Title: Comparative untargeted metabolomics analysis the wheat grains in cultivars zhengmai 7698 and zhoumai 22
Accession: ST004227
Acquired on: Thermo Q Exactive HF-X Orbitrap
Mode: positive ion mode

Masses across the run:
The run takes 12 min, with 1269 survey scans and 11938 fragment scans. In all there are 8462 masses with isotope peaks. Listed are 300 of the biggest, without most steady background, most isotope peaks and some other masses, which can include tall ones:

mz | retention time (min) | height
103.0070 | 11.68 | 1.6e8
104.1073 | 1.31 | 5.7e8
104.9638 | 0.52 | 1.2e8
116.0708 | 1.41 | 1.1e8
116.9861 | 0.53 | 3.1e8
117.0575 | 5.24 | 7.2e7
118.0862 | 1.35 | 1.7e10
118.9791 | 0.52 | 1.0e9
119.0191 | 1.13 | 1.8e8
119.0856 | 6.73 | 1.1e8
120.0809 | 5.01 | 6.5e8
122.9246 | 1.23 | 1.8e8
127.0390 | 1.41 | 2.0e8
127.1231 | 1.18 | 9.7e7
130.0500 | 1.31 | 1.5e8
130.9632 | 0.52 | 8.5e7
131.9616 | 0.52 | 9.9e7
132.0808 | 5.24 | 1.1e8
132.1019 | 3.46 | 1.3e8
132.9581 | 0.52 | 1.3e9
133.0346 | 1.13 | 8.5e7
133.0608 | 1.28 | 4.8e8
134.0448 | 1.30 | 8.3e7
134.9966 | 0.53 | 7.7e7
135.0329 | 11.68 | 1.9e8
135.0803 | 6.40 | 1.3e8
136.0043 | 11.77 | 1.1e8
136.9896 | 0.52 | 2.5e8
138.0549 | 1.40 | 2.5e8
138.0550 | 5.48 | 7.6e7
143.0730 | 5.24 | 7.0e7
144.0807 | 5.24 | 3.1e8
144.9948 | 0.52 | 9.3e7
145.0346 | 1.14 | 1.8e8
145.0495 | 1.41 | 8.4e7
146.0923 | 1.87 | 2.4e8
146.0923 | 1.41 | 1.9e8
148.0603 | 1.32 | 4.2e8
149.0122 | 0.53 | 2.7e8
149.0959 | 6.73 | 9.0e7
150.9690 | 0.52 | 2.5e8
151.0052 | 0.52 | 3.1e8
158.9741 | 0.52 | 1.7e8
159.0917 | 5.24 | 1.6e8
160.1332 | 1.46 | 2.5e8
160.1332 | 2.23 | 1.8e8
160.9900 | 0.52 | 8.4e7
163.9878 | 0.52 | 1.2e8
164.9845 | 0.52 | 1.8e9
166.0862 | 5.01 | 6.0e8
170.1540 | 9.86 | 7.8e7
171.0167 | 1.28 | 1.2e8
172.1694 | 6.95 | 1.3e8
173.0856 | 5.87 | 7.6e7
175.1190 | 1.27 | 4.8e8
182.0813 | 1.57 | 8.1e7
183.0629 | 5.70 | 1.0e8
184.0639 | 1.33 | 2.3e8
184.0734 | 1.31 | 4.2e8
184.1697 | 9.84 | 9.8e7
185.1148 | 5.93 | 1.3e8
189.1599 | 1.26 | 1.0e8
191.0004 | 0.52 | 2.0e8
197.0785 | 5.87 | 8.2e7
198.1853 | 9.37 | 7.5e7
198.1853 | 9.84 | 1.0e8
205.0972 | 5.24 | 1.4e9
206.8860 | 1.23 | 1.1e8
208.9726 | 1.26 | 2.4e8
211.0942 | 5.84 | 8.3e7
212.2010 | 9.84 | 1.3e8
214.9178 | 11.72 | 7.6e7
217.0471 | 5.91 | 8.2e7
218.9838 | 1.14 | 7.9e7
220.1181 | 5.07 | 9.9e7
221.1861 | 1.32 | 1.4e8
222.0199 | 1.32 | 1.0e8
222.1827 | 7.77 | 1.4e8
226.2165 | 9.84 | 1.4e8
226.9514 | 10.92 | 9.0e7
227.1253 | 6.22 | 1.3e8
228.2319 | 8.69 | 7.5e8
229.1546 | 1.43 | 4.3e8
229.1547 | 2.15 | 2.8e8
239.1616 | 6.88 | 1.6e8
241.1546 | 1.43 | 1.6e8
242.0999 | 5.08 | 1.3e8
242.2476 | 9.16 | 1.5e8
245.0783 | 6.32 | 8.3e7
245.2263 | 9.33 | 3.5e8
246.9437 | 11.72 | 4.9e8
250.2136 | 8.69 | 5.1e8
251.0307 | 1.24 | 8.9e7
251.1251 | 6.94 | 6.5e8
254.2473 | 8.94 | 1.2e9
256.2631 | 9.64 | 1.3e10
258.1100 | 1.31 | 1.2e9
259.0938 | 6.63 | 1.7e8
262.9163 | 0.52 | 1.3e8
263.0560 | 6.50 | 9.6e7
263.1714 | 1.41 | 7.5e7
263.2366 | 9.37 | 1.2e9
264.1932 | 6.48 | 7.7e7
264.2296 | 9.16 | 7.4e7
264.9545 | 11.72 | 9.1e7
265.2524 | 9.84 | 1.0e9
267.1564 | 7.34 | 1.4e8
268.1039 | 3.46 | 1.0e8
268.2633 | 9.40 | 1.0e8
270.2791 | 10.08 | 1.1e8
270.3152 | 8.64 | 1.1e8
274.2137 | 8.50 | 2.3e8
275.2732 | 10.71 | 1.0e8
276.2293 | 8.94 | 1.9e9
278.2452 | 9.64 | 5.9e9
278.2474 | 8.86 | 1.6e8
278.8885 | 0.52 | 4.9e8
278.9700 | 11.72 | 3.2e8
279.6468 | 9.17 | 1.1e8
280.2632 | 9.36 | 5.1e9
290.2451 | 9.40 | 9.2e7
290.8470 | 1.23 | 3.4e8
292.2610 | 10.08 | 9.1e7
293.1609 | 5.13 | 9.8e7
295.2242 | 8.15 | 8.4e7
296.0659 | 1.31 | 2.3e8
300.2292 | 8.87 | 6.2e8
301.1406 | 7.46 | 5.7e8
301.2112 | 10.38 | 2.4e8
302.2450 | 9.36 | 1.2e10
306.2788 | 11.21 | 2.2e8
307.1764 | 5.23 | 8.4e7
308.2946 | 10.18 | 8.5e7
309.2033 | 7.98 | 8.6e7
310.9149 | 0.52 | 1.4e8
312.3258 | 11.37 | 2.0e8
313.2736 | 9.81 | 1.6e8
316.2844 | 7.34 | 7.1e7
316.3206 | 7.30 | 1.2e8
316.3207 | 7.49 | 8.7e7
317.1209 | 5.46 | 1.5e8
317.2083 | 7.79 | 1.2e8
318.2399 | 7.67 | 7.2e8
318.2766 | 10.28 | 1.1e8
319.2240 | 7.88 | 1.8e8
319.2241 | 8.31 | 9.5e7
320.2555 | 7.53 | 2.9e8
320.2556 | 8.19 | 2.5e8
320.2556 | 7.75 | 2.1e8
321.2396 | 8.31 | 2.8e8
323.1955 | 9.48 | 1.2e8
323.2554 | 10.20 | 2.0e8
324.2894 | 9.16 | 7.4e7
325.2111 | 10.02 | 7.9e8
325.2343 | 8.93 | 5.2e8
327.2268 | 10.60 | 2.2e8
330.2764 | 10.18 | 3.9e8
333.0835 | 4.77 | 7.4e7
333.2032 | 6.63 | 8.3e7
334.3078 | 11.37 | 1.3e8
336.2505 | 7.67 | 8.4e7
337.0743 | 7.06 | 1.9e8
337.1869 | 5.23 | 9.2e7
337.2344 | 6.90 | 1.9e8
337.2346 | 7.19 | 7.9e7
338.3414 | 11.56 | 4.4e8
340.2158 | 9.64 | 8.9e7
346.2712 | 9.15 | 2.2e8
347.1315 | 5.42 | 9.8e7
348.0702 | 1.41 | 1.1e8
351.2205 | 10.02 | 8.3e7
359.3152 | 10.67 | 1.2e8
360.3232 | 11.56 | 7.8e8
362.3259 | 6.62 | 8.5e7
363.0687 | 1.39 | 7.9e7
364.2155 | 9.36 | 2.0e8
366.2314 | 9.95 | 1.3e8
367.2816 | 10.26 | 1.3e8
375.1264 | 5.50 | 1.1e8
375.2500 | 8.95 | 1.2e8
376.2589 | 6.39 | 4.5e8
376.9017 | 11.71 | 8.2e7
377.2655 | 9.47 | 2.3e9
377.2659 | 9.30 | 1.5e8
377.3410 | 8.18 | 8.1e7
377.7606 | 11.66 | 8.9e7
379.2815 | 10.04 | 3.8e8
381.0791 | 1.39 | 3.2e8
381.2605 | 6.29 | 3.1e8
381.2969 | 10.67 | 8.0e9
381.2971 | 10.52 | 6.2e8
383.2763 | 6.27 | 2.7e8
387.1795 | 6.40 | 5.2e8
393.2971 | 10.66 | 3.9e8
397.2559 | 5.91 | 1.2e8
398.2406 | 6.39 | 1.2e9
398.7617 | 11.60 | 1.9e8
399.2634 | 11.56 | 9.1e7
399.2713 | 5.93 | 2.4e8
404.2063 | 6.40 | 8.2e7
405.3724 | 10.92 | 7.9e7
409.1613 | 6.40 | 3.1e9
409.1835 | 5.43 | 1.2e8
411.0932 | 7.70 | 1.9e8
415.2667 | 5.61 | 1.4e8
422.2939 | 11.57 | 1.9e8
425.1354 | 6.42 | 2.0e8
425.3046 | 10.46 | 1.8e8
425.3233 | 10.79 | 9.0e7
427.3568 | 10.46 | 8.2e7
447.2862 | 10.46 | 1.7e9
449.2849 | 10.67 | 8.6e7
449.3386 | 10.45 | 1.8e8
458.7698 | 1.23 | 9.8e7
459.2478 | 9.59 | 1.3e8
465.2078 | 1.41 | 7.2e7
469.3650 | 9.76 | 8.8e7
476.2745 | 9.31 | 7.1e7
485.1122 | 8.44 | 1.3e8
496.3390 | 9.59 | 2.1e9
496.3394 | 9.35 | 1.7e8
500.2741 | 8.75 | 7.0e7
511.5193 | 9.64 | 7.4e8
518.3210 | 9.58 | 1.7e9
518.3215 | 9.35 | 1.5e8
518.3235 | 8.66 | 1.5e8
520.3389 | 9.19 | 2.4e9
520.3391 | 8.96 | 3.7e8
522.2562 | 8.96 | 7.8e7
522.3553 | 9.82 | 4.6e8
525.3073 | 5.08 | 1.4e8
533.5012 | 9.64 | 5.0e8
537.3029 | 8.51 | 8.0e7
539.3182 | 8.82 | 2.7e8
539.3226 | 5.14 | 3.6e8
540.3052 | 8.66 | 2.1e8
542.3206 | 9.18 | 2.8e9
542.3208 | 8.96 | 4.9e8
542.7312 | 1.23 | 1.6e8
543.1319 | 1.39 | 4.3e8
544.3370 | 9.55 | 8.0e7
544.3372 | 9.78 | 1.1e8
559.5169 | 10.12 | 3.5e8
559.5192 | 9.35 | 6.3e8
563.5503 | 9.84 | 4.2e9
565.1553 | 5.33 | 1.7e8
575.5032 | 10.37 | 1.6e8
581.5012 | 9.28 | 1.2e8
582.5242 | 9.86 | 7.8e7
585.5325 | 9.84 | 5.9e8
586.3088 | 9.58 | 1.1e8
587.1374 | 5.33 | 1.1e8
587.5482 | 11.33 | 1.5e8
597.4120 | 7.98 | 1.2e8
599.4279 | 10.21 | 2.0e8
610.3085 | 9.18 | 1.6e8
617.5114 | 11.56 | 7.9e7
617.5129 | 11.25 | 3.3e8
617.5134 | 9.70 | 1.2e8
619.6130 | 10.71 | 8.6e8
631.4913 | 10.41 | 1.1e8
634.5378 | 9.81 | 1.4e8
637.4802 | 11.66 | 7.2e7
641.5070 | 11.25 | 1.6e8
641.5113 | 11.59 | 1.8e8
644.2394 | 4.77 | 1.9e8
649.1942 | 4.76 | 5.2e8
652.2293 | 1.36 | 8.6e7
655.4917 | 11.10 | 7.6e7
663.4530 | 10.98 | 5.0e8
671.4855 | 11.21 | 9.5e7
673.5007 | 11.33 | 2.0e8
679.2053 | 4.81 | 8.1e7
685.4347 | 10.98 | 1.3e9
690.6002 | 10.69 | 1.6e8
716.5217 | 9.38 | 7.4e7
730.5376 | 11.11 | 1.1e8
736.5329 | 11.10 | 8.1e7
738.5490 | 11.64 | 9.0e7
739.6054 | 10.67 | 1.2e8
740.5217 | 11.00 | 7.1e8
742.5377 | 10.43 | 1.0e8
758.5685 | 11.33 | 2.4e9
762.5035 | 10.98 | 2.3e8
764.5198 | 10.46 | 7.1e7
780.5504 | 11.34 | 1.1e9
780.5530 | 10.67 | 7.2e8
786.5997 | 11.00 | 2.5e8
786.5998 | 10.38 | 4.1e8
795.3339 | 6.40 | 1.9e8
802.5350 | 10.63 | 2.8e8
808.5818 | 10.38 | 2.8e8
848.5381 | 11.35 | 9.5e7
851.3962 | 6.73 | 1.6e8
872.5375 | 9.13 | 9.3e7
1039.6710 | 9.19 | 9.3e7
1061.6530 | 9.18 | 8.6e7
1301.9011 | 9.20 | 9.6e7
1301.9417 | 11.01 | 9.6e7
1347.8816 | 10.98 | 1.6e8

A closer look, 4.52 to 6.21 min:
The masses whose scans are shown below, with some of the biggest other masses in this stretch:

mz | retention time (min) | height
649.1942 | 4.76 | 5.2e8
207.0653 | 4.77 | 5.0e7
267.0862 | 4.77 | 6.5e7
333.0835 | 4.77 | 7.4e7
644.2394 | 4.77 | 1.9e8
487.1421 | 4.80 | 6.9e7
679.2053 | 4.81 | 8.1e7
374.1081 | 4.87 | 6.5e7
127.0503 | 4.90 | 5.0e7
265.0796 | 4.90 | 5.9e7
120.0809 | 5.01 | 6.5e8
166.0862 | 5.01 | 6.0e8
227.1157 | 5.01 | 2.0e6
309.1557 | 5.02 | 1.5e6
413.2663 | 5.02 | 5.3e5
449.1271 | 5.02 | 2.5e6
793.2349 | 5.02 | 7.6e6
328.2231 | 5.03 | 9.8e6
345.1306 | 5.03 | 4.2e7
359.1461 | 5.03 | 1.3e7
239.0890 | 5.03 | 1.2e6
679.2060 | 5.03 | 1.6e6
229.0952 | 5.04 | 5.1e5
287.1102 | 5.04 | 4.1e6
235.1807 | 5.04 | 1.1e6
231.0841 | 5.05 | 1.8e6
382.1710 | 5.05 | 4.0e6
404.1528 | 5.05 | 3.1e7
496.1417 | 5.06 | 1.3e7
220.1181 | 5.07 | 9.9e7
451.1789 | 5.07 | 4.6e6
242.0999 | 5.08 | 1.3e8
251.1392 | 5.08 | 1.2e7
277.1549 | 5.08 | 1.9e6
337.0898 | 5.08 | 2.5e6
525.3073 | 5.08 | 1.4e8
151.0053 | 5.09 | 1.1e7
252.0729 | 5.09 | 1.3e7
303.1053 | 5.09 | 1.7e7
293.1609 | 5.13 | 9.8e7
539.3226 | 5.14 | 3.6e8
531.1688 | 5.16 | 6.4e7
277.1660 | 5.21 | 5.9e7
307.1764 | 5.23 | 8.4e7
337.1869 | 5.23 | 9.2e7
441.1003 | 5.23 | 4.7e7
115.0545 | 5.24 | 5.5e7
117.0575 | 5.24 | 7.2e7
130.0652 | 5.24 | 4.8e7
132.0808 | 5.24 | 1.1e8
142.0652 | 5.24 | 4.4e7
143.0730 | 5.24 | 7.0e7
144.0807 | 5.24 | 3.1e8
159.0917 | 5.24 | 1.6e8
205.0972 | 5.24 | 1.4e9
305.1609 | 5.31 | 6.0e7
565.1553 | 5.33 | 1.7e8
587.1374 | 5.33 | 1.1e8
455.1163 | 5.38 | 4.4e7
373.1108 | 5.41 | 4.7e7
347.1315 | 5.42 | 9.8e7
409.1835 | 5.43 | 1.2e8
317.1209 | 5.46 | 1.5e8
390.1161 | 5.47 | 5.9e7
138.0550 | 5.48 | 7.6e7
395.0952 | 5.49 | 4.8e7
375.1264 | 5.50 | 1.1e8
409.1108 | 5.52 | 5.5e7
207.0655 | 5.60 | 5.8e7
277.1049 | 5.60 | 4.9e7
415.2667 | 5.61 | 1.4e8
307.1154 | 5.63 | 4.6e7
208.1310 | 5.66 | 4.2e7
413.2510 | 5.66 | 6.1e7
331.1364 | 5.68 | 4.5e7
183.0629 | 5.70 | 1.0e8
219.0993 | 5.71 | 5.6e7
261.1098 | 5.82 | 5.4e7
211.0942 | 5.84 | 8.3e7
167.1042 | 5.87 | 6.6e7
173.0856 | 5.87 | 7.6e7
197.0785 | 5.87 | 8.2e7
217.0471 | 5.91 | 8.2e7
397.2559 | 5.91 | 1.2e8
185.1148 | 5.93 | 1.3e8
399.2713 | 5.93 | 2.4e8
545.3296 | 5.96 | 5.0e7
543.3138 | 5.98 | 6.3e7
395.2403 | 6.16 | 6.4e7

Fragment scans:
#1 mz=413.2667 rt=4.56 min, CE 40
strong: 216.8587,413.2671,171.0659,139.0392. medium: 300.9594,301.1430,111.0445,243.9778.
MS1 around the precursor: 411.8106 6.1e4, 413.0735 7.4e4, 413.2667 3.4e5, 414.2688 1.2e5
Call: Best ion formula, uncertain: C24H38NaO4+.

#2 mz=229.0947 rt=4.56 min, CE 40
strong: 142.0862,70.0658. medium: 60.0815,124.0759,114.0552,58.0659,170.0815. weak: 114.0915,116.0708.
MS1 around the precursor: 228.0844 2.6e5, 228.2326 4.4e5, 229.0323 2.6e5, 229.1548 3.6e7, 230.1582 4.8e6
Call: Ion C11H14N2NaO2+, likely [M+Na]+ of C11H14N2O2; structure open. Another ion of the same compound would help confirm this. The spectrum may be mixed.
Peak assignments: 58.0659 C3H8N+; 60.0815 C3H10N+; 70.0658 C4H8N+; 114.0552 C5H8NO2+; 114.0915 C6H12NO+; 124.0759 C7H10NO+; 142.0862 C7H12NO2+ (C4H2NNa lost)

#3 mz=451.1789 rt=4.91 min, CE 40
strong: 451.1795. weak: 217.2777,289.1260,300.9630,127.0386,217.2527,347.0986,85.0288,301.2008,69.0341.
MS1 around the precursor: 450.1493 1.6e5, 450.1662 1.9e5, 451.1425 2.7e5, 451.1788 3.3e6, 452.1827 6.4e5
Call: Losses from the precursor: C6H10O5 to 289.1260. Fragments with one fitting formula: 85.0288 C4H5O2+, 69.0341 C4H5O+. No formula scored well. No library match.

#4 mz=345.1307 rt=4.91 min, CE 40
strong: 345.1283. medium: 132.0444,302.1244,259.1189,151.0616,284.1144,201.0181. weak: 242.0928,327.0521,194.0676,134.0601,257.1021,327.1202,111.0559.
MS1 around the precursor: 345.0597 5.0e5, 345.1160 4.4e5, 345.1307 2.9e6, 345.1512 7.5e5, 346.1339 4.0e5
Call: Losses from the precursor: H2O to 327.1202. Fragments with one fitting formula: 111.0559 C5H7N2O+. Formula candidates: C15H17N6O4+, score 0.45; C14H21N2O8+, score 0.11. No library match.

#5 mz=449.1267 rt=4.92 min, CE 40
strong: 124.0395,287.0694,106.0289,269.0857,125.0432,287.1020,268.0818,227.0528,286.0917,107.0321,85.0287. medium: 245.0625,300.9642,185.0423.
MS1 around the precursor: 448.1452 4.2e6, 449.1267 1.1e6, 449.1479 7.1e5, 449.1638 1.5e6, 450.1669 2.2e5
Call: Best ion formula, uncertain: C16H26NaO13+. Another ion of the same compound would help confirm this. The spectrum may be mixed.

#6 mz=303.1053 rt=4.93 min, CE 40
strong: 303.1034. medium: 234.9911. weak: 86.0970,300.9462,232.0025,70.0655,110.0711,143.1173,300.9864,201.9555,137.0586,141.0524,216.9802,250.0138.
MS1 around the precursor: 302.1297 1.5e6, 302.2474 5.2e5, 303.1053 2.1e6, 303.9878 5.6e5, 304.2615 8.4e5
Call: Losses from the precursor: C6H10O5 to 141.0524. Fragments with one fitting formula: 110.0711 C5H8N3+, 86.0970 C5H12N+, 70.0655 C4H8N+. Often a marker: 110.0711 (histidine immonium), 86.0970 (leucine or isoleucine immonium), 70.0655 (proline immonium); isomers are possible. No formula scored well. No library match.

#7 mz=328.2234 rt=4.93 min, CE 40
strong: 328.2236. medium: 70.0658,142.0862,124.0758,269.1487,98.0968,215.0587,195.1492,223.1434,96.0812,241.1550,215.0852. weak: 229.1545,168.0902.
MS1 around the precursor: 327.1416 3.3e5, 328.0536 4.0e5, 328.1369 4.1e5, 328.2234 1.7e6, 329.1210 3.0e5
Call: Best ion formula, uncertain: C16H30N3O4+. The call may need more than this one scan.
Peak assignments: 70.0658 C4H8N+; 96.0812 C6H10N+; 98.0968 C6H12N+; 124.0758 C7H10NO+; 142.0862 C7H12NO2+; 168.0902 C8H12N2O2+•; 195.1492 C11H19N2O+; 229.1545 C11H21N2O3+ (C5H9NO lost); 241.1550 C12H21N2O3+ (C4H9NO lost); 328.2236 C16H30N3O4+ precursor
Possible structures for C16H29N3O4 [M+H]+ (probability): 0.06 Ile-Val-Pro, CCC(C)C(N)C(=O)NC(C(=O)N1CCCC1C(=O)O)C(C)C; 0.05 Val-Ile-Pro, CCC(C)C(NC(=O)C(N)C(C)C)C(=O)N1CCCC1C(=O)O; 0.04 Leu-Val-Pro, CC(C)CC(N)C(=O)NC(C(=O)N1CCCC1C(=O)O)C(C)C; 0.85 other

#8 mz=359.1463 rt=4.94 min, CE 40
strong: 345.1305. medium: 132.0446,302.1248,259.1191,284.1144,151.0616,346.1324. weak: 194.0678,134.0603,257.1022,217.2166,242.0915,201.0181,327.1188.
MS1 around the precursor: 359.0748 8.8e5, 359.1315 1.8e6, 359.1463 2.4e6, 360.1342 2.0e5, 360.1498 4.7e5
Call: No formula scored well. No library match. The spectrum may be mixed.

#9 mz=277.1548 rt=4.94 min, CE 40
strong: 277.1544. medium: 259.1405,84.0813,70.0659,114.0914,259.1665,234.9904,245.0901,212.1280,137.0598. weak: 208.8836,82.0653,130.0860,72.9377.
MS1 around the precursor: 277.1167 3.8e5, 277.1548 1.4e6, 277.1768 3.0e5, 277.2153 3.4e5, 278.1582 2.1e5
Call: Best ion formula, uncertain: C15H21N2O3+. This scan alone may not settle the call.
Peak assignments: 70.0659 C4H8N+; 82.0653 C5H8N+; 84.0813 C5H10N+; 114.0914 C6H12NO+; 130.0860 C6H12NO2+; 137.0598 C8H9O2+; 212.1280 C11H18NO3+ (C4H3N lost); 277.1544 C15H21N2O3+ precursor

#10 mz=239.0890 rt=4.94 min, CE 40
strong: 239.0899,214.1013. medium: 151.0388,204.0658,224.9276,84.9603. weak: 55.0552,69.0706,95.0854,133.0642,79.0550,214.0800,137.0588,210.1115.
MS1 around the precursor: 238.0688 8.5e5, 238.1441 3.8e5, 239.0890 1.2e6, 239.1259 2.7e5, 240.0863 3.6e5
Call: Fragments with one fitting formula: 95.0854 C7H11+, 79.0550 C6H7+, 69.0706 C5H9+, 55.0552 C4H7+. No formula scored well. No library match.

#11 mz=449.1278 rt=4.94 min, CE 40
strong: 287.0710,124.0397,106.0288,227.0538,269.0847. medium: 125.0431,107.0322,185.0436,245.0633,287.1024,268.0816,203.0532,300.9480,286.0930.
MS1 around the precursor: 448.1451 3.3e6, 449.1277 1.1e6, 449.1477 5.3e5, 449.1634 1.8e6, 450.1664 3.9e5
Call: Fragments with one fitting formula: 124.0397 C6H6NO2+. No formula scored well. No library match. The spectrum may be mixed.

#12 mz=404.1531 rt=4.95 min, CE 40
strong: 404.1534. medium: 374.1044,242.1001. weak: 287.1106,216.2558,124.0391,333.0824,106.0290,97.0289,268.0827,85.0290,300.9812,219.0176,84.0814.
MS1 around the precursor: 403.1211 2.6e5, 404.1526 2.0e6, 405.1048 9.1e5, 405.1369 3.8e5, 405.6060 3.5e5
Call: Best ion formula, uncertain: C15H27NNaO10+.
Peak assignments: 84.0814 C5H10N+; 85.0290 C4H5O2+; 97.0289 C5H5O2+; 106.0290 C6H4NO+; 124.0391 C6H6NO2+; 242.1001 C9H17NNaO5+; 268.0827 C12H14NO6+; 287.1106 C11H20NaO7+; 404.1534 C15H27NNaO10+ precursor
Possible structures for C15H27NO10 [M+Na]+ (probability): 0.14 CC(=O)NC1C(C)OC(CO)C(OC2OC(CO)C(O)C(O)C2O)C1O; 0.06 CC(=O)NC1C(C)OC(CO)C(O)C1OC1OC(CO)C(O)C(O)C1O; 0.06 COC1C(O)OC(OC2C(O)C(CO)OC(C)C2NC(C)=O)C(O)C1O; 0.74 other

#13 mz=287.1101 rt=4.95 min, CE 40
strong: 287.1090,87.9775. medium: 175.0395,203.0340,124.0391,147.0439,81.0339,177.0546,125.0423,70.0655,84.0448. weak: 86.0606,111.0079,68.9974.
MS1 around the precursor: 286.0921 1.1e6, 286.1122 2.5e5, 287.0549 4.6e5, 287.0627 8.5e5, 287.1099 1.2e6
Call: Elutes with scan 12, whose fragments include this mass, so it may be a piece broken off in the ion source. From this scan alone: Fragments with one fitting formula: 86.0606 C4H8NO+, 84.0448 C4H6NO+, 81.0339 C5H5O+, 70.0655 C4H8N+. Formula candidates: C11H20NaO7+, score 0.10. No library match. The spectrum may be mixed.

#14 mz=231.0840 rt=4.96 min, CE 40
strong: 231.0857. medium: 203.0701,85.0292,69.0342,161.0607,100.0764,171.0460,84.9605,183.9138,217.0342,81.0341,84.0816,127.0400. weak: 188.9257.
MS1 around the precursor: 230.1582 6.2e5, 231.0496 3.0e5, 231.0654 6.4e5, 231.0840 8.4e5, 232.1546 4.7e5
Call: Fragments with one fitting formula: 100.0764 C5H10NO+, 81.0341 C5H5O+, 69.0342 C4H5O+. No formula scored well. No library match. The spectrum may be mixed.

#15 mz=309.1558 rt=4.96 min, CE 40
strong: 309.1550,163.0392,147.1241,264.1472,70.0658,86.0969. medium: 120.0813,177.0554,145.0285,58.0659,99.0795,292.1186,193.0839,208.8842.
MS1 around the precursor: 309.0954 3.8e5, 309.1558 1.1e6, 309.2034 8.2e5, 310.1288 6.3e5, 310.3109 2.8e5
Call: Best ion formula, uncertain: C14H21N4O4+. Another ion of the same compound would help confirm this. The spectrum may be mixed.
Peak assignments: 58.0659 C3H8N+; 70.0658 C4H8N+; 86.0969 C5H12N+; 120.0813 C8H10N+; 145.0285 C9H5O2+; 147.1241 C5H15N4O+; 163.0392 C9H7O3+; 177.0554 C10H9O3+; 309.1550 C14H21N4O4+ precursor

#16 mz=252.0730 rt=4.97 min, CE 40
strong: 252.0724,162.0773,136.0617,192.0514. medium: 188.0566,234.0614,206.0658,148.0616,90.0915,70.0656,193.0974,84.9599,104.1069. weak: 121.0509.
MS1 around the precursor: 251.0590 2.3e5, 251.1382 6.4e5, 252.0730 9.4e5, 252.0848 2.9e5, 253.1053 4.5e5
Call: [M+H]+ of C9H9N5O4; best candidate, uncertain: 2-(9H-purin-6-ylamino)butanedioic acid, O=C(O)CC(Nc1ncnc2[nH]cnc12)C(=O)O. Class: Carboxylic acids and derivatives.
Peak assignments: 121.0509 C5H5N4+; 162.0773 C7H8N5+ (C2H2O4 lost); 188.0566 C8H6N5O+ (CH2O2 + H2O lost); 192.0514 C7H6N5O2+ (C2H4O2 lost); 252.0724 C9H10N5O4+ precursor
Possible structures for C9H9N5O4 [M+H]+ (probability): 0.69 2-(9H-purin-6-ylamino)butanedioic acid, O=C(O)CC(Nc1ncnc2[nH]cnc12)C(=O)O; 0.31 other

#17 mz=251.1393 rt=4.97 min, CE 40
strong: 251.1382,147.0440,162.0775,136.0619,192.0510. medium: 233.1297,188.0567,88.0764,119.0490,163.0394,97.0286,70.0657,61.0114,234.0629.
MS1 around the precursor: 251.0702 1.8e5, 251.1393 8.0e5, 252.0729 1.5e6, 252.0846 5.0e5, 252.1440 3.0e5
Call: Losses from the precursor: H2O to 233.1297. Fragments with one fitting formula: 97.0286 C5H5O2+, 88.0764 C4H10NO+, 70.0657 C4H8N+. No formula scored well. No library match.

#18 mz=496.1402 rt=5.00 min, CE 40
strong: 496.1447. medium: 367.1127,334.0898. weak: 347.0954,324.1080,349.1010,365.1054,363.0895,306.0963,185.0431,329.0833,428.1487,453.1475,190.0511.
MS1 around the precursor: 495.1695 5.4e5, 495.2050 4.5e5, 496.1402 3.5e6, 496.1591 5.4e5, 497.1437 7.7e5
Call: Ion C20H27NNaO12+, likely [M+Na]+ of C20H27NO12; structure open. Class: Organooxygen compounds.
Peak assignments: 185.0431 C6H10NaO5+; 190.0511 C10H8NO3+; 306.0963 C13H17NNaO6+; 324.1080 C15H18NO7+; 334.0898 C14H17NNaO7+; 347.0954 C12H20NaO10+; 349.1010 C13H19NO10+•; 363.0895 C12H20NaO11+; 365.1054 C12H22NaO11+; 367.1127 C13H21NO11+•; 496.1447 C20H27NNaO12+ precursor

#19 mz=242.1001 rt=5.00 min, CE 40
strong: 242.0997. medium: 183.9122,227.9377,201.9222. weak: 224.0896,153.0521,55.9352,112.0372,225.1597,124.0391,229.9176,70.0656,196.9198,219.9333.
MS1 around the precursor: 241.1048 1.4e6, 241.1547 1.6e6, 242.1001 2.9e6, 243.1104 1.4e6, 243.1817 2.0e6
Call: Composition C9H17NNaO5+; not identified further.

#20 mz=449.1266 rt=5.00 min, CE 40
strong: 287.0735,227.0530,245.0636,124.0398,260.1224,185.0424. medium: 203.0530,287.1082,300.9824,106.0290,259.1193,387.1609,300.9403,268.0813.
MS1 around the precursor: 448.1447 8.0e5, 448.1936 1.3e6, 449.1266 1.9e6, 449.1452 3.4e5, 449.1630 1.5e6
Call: Best ion formula, uncertain: C16H26NaO13+. Another ion of the same compound would help confirm this. The spectrum may be mixed.
Peak assignments: 185.0424 C6H10NaO5+; 203.0530 C6H12NaO6+; 227.0530 C8H12NaO6+; 245.0636 C8H14NaO7+; 259.1193 C12H19O6+; 287.0735 C10H16NaO8+

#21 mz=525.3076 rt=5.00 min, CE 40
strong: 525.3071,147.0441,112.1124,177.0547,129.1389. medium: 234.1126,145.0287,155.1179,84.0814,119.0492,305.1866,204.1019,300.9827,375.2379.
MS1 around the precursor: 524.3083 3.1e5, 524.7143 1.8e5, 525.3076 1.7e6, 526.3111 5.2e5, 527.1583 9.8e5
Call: [M+H]+ of C29H40N4O5; a weak lead is COc1cc(C=CC(=O)N(CCCNCCCCNCCCN)C(=O)C=Cc2ccc(O)cc2)ccc1O or something close to it.
Peak assignments: 84.0814 C5H10N+; 112.1124 C7H14N+; 119.0492 C8H7O+; 129.1389 C7H17N2+; 145.0287 C9H5O2+; 147.0441 C9H7O2+; 155.1179 C8H15N2O+; 177.0547 C10H9O3+; 204.1019 C12H14NO2+; 234.1126 C13H16NO3+; 305.1866 C17H25N2O3+; 525.3071 C29H41N4O5+ precursor
Possible structures for C29H40N4O5 [M+H]+ (probability): 0.35 COc1cc(C=CC(=O)N(CCCNCCCCNCCCN)C(=O)C=Cc2ccc(O)cc2)ccc1O; 0.65 other

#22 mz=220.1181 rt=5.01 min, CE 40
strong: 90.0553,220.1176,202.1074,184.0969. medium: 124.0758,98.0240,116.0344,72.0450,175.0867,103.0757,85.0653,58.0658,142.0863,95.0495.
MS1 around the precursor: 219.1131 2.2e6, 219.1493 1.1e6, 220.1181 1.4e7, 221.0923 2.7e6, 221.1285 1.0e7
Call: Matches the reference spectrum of pantothenic acid. Formula C9H17NO5, ion [M+H]+, structure CC(C)(CO)C(O)C(=O)NCCC(=O)O. (Organooxygen compounds).
Peak assignments: 72.0450 C3H6NO+; 85.0653 C5H9O+; 90.0553 C3H8NO2+; 95.0495 C6H7O+; 98.0240 C4H4NO2+; 103.0757 C5H11O2+ from *C(O)C(C)(C)CO; 116.0344 C4H6NO3+ from *C(=O)NCCC(=O)O; 124.0758 C7H10NO+; 142.0863 C7H12NO2+ (C2H6O3 lost); 184.0969 C9H14NO3+ (2 H2O lost); 202.1074 C9H16NO4+ (H2O lost); 220.1176 C9H18NO5+ precursor

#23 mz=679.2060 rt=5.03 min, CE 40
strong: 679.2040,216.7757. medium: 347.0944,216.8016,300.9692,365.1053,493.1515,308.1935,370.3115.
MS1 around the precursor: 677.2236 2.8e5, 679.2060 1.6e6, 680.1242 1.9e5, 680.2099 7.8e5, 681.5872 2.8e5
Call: Composition C26H40NaO19+; not identified further. This scan alone may not settle the call.

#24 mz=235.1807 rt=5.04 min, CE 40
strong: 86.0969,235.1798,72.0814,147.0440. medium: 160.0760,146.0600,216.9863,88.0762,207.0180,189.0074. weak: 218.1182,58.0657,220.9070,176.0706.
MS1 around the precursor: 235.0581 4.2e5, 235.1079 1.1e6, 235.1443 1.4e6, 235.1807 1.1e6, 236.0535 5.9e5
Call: Ion C14H23N2O+, likely [M+H]+ of C14H22N2O; structure open. Class: Carboxylic acids and derivatives. The spectrum may be mixed.
Peak assignments: 58.0657 C3H8N+; 72.0814 C4H10N+; 86.0969 C5H12N+; 88.0762 C4H10NO+; 235.1798 C14H23N2O+ precursor

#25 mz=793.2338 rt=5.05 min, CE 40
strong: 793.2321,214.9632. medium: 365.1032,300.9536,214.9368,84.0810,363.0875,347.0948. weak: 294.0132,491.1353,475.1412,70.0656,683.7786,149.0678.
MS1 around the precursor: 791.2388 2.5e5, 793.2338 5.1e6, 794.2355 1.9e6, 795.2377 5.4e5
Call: Fragments with one fitting formula: 84.0810 C5H10N+, 70.0656 C4H8N+. Often a marker: 84.0810 (lysine or pipecolate immonium); isomers are possible. No formula scored well. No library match.

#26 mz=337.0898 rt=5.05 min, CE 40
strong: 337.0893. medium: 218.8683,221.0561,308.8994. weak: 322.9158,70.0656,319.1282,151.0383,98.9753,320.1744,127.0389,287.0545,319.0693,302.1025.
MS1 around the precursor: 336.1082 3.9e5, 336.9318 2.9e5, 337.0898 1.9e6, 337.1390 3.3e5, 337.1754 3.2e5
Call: Fragments with one fitting formula: 70.0656 C4H8N+. Often a marker: 70.0656 (proline immonium); isomers are possible. No formula scored well. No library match.

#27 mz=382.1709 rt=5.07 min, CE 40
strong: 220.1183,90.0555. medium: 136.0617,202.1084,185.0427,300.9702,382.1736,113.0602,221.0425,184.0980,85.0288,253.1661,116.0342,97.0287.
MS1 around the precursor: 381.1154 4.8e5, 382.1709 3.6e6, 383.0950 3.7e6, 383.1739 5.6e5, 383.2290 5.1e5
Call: [M+H]+ of C15H27NO10; a weak lead is CC(C)(COC1OC(CO)C(O)C(O)C1O)C(O)C(=O)NCCC(=O)O or something close to it. Class: Fatty Acyls.
Peak assignments: 85.0288 C4H5O2+; 90.0555 C3H8NO2+; 97.0287 C5H5O2+; 113.0602 C6H9O2+; 116.0342 C4H6NO3+; 136.0617 C4H10NO4+; 184.0980 C9H14NO3+; 202.1084 C9H16NO4+; 220.1183 C9H18NO5+; 253.1661 C11H25O6+; 382.1736 C15H28NO10+ precursor
Possible structures for C15H27NO10 [M+H]+ (probability): 0.10 CC(C)(COC1OC(CO)C(O)C(O)C1O)C(O)C(=O)NCCC(=O)O; 0.90 other

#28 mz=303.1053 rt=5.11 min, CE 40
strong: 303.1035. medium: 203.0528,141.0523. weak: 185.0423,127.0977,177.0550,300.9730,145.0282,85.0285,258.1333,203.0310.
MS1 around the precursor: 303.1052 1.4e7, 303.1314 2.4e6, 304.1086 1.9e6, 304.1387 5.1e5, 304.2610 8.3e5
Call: Losses from the precursor: C6H10O5 to 141.0523. Formula candidates: C11H20NaO8+, score 0.66. If right, neutral C11H20O8, [M+Na]+. Assuming C11H20NaO8+: assigned ions: 203.0528 C6H12NaO6+, 185.0423 C6H10NaO5+, 177.0550 C10H9O3+, 145.0282 C9H5O2+, 141.0523 C5H10NaO3+, 85.0285 C4H5O2+. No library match.

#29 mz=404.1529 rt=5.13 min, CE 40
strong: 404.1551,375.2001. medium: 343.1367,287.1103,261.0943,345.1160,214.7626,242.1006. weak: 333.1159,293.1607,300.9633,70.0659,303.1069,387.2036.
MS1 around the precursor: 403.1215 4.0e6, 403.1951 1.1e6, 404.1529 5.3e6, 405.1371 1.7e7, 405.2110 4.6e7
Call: Comes out with scan 27, and the two masses fit one molecule, C15H27NO10, as [M+H]+ there and [M+Na]+ here. So this ion is probably C15H27NNaO10+.
Peak assignments: 70.0659 C4H8N+; 242.1006 C9H17NNaO5+; 261.0943 C9H18NaO7+; 287.1103 C11H20NaO7+; 293.1607 C13H25O7+; 333.1159 C12H22NaO9+ (C3H5NO lost); 343.1367 C14H24NaO8+ (CH3NO2 lost); 345.1160 C13H22NaO9+ (C2H5NO lost); 404.1551 C15H27NNaO10+ precursor

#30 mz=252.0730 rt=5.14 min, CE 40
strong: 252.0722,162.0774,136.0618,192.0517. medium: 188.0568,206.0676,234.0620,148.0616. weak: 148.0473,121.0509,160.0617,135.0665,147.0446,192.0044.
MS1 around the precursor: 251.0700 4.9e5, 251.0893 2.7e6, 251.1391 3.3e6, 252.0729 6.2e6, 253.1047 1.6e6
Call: Composition C9H10N5O4+; not identified further. Class: Carboxylic acids and derivatives.
Peak assignments: 121.0509 C5H5N4+; 135.0665 C6H7N4+; 136.0618 C5H6N5+; 162.0774 C7H8N5+ (C2H2O4 lost); 188.0568 C8H6N5O+ (CH2O2 + H2O lost); 192.0517 C7H6N5O2+ (C2H4O2 lost); 206.0676 C8H8N5O2+ (CH2O2 lost); 234.0620 C9H8N5O3+ (H2O lost); 252.0722 C9H10N5O4+ precursor

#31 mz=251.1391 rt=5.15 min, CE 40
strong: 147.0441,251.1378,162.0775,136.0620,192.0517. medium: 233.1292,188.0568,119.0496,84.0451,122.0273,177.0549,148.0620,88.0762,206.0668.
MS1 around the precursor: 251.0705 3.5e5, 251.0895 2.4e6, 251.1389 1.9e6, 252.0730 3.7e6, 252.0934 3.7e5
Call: Fragments with one fitting formula: 88.0762 C4H10NO+, 84.0451 C4H6NO+. No formula scored well. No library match. The spectrum may be mixed.

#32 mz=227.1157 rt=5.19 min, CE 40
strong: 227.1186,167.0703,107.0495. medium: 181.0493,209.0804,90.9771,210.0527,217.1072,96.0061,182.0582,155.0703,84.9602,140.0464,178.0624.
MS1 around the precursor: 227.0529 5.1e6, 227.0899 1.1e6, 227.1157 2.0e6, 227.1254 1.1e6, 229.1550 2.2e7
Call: Losses from the precursor: C2H7N to 182.0582. Fragments with one fitting formula: 107.0495 C7H7O+. No formula scored well. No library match. The spectrum may be mixed.

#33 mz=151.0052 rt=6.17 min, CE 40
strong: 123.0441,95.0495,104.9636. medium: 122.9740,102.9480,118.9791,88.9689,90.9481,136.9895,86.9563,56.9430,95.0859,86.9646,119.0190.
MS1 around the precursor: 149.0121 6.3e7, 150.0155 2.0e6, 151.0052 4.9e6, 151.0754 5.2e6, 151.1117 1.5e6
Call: Losses from the precursor: C2H6O to 104.9636. No formula scored well. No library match. The spectrum may be mixed.

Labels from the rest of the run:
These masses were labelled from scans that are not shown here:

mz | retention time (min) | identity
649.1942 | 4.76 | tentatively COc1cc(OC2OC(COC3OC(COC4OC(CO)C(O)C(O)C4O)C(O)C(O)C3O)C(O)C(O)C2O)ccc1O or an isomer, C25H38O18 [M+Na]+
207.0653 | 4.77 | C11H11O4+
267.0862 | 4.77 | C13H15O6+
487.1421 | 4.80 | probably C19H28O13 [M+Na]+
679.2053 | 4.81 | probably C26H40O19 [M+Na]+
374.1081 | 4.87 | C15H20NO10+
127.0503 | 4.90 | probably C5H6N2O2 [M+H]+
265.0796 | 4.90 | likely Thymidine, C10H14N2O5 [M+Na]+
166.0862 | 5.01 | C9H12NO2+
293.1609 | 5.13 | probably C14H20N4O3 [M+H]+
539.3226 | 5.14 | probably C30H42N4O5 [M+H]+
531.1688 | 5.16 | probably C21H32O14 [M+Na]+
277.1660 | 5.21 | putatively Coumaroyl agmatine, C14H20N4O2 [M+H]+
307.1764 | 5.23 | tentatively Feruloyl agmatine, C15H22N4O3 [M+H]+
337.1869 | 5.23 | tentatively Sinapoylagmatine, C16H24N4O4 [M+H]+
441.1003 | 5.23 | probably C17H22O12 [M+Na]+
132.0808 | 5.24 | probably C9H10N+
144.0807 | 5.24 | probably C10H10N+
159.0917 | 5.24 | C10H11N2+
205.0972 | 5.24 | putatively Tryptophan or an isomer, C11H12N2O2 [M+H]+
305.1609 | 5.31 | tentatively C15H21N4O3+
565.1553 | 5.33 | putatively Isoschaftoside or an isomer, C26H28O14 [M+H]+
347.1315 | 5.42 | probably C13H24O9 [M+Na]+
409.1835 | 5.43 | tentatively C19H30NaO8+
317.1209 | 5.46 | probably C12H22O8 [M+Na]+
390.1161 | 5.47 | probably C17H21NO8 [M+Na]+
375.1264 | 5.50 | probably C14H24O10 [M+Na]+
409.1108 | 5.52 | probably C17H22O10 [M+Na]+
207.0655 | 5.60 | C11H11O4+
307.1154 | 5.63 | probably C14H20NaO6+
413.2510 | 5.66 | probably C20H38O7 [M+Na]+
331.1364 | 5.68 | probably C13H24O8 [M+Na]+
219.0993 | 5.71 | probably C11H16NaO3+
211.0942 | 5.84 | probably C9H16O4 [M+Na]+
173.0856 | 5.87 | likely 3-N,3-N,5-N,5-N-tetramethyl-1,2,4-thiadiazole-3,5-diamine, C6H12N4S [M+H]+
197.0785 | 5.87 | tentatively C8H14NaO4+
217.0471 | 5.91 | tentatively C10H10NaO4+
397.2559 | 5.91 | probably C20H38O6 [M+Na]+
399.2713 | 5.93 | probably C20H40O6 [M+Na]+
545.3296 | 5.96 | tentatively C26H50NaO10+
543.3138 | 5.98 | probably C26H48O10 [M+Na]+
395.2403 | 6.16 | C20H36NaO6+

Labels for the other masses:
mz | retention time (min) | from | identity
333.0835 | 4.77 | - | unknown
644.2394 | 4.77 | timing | probably [M+NH4]+ of the molecule that gives 649.1942 (C25H38O18)
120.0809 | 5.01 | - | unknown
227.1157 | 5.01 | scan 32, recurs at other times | unknown (perhaps background, or a peak's tail)
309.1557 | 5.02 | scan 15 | tentatively C14H21N4O4+ (the spectrum may be mixed)
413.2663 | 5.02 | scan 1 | tentatively C24H38NaO4+
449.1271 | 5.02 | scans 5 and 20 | tentatively C16H26NaO13+ (the spectrum may be mixed)
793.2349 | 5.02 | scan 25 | unknown
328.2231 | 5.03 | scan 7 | tentatively C16H30N3O4+
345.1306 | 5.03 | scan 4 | unknown
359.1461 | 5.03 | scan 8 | unknown
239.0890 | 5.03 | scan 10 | unknown
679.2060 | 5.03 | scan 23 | probably C26H40NaO19+
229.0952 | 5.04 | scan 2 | probably C11H14N2O2 [M+Na]+ (the spectrum may be mixed)
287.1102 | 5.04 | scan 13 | unknown
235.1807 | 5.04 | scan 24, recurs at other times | probably C14H22N2O [M+H]+ (the spectrum may be mixed) (perhaps background, or a peak's tail)
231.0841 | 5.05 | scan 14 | unknown
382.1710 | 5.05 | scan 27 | tentatively CC(C)(COC1OC(CO)C(O)C(O)C1O)C(O)C(=O)NCCC(=O)O or an isomer, C15H27NO10 [M+H]+
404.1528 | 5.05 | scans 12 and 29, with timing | probably [M+Na]+ of the molecule that gives 382.1710 (C15H27NO10)
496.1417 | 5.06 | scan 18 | probably C20H27NO12 [M+Na]+
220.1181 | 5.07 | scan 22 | putatively pantothenic acid, C9H17NO5 [M+H]+
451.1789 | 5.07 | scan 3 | unknown
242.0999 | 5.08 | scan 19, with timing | probably [M+Na]+ of the molecule that gives 220.1181 (putatively pantothenic acid)
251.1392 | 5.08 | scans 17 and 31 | unknown
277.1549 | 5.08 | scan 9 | tentatively C15H21N2O3+
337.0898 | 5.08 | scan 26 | unknown
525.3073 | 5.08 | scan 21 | tentatively COc1cc(C=CC(=O)N(CCCNCCCCNCCCN)C(=O)C=Cc2ccc(O)cc2)ccc1O or an isomer, C29H40N4O5 [M+H]+
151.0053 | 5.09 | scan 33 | unknown
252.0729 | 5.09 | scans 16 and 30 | tentatively 2-(9H-purin-6-ylamino)butanedioic acid, C9H9N5O4 [M+H]+
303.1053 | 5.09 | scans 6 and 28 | unknown
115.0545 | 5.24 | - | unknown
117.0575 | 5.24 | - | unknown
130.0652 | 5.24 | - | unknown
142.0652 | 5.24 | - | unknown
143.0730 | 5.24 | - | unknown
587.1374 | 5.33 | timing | probably [M+Na]+ of the molecule that gives 565.1553 (putatively Isoschaftoside or an isomer)
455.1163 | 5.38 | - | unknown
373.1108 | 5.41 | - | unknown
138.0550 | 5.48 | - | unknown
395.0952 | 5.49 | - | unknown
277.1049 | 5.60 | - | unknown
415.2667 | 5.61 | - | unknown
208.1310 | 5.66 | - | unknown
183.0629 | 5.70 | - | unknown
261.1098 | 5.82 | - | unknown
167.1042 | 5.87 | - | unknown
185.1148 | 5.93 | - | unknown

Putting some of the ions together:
- At 4.76 min, 2 masses probably come from one molecule, tentatively COc1cc(OC2OC(COC3OC(COC4OC(CO)C(O)C(O)C4O)C(O)C(O)C3O)C(O)C(O)C2O)ccc1O or an isomer (C25H38O18): 649.1942 [M+Na]+ and 644.2394 [M+NH4]+.
- At 5.05 min, 2 masses probably come from one molecule, tentatively CC(C)(COC1OC(CO)C(O)C(O)C1O)C(O)C(=O)NCCC(=O)O or an isomer (C15H27NO10): 382.1710 [M+H]+ and 404.1528 [M+Na]+.
- At 5.07 min, 2 masses probably come from one molecule, putatively pantothenic acid (C9H17NO5): 220.1181 [M+H]+ and 242.0999 [M+Na]+.
- At 5.33 min, 2 masses probably come from one molecule, putatively Isoschaftoside or an isomer (C26H28O14): 565.1553 [M+H]+ and 587.1374 [M+Na]+.